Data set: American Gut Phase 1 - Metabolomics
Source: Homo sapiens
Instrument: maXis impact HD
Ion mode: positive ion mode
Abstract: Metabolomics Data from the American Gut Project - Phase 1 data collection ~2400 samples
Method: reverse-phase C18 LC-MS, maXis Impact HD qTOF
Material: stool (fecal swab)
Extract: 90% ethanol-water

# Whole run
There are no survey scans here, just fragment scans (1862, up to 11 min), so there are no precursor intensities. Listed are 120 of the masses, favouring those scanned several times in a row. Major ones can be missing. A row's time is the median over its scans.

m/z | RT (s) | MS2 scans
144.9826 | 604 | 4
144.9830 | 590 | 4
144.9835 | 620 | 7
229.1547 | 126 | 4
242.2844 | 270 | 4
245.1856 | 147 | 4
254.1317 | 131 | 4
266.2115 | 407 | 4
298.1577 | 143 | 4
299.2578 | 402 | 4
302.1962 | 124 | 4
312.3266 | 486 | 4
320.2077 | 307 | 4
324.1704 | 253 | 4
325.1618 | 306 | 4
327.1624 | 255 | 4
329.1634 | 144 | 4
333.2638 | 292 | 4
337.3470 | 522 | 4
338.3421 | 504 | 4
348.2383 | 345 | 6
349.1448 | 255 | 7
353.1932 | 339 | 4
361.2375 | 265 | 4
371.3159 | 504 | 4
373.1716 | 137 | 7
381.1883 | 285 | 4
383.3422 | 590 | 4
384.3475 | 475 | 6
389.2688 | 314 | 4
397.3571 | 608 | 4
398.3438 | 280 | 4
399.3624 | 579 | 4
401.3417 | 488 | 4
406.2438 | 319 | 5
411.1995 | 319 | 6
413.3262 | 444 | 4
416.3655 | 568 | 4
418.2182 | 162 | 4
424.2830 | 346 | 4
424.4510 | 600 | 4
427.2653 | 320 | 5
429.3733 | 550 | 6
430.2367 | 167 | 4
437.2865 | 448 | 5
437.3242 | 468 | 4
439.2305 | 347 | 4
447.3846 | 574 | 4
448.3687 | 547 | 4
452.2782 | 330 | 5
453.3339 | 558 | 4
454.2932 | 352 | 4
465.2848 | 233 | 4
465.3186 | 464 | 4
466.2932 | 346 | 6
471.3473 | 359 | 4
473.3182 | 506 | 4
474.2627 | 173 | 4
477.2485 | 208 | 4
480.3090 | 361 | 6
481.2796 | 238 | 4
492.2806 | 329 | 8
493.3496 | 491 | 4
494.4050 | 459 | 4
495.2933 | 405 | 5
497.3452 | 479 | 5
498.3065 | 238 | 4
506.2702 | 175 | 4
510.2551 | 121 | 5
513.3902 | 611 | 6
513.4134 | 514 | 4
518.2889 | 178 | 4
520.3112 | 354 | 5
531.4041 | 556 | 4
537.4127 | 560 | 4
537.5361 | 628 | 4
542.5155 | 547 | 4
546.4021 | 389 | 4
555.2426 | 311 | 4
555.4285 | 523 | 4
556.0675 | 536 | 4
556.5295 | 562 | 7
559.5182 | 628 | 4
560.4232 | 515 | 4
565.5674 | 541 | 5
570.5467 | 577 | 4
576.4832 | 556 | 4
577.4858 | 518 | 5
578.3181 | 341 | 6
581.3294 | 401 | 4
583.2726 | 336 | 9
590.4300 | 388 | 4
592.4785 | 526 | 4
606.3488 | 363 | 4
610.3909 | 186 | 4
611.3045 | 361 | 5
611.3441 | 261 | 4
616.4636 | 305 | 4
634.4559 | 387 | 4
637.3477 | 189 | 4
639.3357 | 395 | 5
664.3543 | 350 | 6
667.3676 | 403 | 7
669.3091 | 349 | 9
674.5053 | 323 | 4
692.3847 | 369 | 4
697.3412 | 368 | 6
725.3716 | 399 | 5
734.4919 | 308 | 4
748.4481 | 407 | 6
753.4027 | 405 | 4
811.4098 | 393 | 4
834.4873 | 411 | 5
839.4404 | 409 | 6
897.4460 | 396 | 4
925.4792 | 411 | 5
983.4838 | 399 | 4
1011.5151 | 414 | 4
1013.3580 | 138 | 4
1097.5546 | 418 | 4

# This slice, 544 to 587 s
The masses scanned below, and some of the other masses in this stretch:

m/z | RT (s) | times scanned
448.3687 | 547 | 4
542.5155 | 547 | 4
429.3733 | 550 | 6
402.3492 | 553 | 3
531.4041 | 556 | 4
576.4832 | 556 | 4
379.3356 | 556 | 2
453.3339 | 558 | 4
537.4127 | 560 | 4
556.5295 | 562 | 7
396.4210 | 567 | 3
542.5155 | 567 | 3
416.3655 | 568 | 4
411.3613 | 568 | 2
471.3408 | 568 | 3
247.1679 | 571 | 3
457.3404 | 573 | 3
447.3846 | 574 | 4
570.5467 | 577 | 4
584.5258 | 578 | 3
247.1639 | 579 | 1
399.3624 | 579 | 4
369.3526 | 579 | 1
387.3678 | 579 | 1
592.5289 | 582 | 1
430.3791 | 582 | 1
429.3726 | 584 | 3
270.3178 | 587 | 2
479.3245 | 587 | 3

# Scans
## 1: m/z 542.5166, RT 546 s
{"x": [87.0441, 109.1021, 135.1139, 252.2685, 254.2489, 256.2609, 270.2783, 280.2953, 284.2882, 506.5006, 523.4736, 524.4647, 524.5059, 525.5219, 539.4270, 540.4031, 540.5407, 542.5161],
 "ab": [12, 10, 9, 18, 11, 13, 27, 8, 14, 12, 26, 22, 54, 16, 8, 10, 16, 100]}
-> The ion is C33H68NO4+. A better scan would help confirm this.

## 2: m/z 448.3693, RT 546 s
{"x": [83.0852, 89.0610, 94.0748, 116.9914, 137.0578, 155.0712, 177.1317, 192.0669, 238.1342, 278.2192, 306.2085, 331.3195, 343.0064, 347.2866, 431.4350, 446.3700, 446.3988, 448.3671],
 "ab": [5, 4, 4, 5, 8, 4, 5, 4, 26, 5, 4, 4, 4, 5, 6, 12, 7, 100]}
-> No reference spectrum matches. Formula: undetermined. Fragments with one fitting formula: 83.0852 C6H11+.

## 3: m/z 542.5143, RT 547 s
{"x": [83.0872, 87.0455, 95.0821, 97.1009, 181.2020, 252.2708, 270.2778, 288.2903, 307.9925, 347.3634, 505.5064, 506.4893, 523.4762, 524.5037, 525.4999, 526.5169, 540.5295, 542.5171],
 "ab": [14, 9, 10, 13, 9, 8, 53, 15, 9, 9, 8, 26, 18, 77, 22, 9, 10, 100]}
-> Tentatively the lipid Cer 33:0;O3 (C33H67NO4, [M+H]+). Estimated probability 0.58.
Assigned peaks: 542.5171: C33H68NO4+ (precursor); 524.5037: C33H66NO3+; 506.4893: C33H64NO2+; 288.2903: C17H38NO2+; 270.2778: C17H36NO+; 97.1009: C7H13+

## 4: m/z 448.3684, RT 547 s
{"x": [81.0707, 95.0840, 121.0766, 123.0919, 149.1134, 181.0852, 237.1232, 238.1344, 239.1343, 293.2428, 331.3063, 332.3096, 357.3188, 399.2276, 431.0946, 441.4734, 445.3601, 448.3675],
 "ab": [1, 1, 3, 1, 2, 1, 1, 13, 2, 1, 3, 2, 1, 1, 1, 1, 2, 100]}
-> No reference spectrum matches. Formula: undetermined. Fragments with one fitting formula: 123.0919 C7H11N2+, 81.0707 C6H9+.

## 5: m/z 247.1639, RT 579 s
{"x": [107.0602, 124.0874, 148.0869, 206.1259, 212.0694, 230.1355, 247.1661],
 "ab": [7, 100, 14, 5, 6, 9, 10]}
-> Tentative composition C12H19N6+. Estimated probability 0.85.
Assigned peaks: 247.1661: C12H19N6+ (precursor); 148.0869: C8H10N3+; 124.0874: C6H10N3+; 107.0602: C6H7N2+

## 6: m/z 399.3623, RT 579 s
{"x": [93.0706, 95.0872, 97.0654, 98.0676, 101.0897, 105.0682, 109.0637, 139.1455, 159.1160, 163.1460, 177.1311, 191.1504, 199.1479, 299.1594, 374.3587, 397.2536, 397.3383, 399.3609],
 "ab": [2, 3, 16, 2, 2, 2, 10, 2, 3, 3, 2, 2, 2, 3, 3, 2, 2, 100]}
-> Likely formula C28H46O ([M+H]+, ion C28H47O+).

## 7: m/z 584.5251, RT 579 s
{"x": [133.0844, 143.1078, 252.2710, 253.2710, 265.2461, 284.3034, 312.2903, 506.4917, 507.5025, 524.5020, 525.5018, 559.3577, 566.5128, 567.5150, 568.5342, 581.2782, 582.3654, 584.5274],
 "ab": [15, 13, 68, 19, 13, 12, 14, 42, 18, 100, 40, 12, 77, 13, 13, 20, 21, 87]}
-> Tentative composition C35H70NO5+.

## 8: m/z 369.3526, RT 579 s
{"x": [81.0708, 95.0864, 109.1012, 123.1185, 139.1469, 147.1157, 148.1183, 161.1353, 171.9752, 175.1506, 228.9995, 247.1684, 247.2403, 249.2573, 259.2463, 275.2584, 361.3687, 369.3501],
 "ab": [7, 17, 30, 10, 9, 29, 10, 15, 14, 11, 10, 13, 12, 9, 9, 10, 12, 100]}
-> The ion is C27H45+.

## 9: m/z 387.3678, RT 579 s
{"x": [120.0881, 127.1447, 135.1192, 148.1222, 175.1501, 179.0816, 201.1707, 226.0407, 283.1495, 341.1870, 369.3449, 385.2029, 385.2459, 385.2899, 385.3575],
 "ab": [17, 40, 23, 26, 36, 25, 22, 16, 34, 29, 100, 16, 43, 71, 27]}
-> Tentative composition C24H51OS+. A better scan would help confirm this.

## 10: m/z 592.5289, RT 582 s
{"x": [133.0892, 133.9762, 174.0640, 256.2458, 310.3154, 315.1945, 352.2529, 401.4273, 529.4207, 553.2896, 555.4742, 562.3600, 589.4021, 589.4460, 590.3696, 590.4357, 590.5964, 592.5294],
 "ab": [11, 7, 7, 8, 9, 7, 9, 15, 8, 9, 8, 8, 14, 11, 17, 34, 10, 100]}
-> Tentative composition C37H70NO4+. A better scan would help confirm this.

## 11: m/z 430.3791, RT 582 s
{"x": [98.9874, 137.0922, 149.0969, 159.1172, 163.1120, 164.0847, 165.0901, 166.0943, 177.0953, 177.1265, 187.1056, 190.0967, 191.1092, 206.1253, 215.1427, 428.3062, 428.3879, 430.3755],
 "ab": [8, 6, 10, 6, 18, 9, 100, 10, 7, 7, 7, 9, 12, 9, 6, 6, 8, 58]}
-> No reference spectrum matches. Ranked ion formulas (unconfirmed): C27H48N3O+, score 0.12. Fragments with one fitting formula: 163.1120 C11H15O+, 159.1172 C12H15+.

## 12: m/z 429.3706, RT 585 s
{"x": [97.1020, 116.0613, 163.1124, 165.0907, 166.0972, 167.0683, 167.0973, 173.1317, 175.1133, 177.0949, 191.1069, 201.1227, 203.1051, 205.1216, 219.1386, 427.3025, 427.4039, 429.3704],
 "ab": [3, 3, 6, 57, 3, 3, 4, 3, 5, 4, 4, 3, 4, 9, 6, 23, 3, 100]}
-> Likely formula C29H48O2 ([M+H]+, ion C29H49O2+). Estimated probability 0.84. Class: Prenol lipids.
Structure candidates for C29H48O2 [M+H]+, most likely first: 0.25 Cc1c(C)c2c(c(C)c1O)CCC(C)(C=CCC(C)CCCC(C)CCCC(C)C)O2; 0.04 Cc1c(C)c2c(c(C)c1O)CCC(C)(CCCC(C)CCCC(C)CCC1CC1C)O2; 0.03 C=C(C)C(CCC(C)CCCC(C)C)CCC1(C)CCc2c(C)c(O)c(C)c(C)c2O1; 0.68 none of these
Assigned peaks: 429.3704: C29H49O2+ (precursor); 219.1386: C14H19O2+; 205.1216: C13H17O2+; 203.1051: C13H15O2+; 191.1069: C12H15O2+; 173.1317: C13H17+; 165.0907: C10H13O2+; 163.1124: C11H15O+; 97.1020: C7H13+

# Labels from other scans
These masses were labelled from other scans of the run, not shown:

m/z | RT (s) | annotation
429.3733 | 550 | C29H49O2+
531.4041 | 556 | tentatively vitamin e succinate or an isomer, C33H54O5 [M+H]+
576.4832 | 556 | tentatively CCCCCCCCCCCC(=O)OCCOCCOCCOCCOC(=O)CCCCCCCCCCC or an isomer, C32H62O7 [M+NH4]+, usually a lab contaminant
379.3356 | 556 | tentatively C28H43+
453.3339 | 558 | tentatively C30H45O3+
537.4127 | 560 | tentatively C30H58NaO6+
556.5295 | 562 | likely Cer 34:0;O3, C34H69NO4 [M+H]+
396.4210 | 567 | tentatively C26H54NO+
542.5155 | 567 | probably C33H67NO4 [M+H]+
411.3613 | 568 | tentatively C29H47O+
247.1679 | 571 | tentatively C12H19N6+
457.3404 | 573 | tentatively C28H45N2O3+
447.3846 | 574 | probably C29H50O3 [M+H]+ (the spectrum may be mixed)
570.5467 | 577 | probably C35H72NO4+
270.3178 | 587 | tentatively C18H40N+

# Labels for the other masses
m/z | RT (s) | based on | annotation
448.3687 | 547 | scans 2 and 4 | unknown
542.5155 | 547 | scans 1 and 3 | tentatively Cer 33:0;O3, C33H67NO4 [M+H]+
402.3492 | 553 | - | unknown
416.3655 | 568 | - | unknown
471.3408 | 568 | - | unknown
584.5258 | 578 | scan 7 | tentatively C35H70NO5+
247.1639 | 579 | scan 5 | tentatively C12H19N6+
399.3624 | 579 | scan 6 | probably C28H46O [M+H]+
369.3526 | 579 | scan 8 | probably C27H45+
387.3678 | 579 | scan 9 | tentatively C24H51OS+
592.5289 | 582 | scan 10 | tentatively C37H70NO4+
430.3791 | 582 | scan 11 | unknown
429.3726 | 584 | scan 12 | probably C29H48O2 [M+H]+
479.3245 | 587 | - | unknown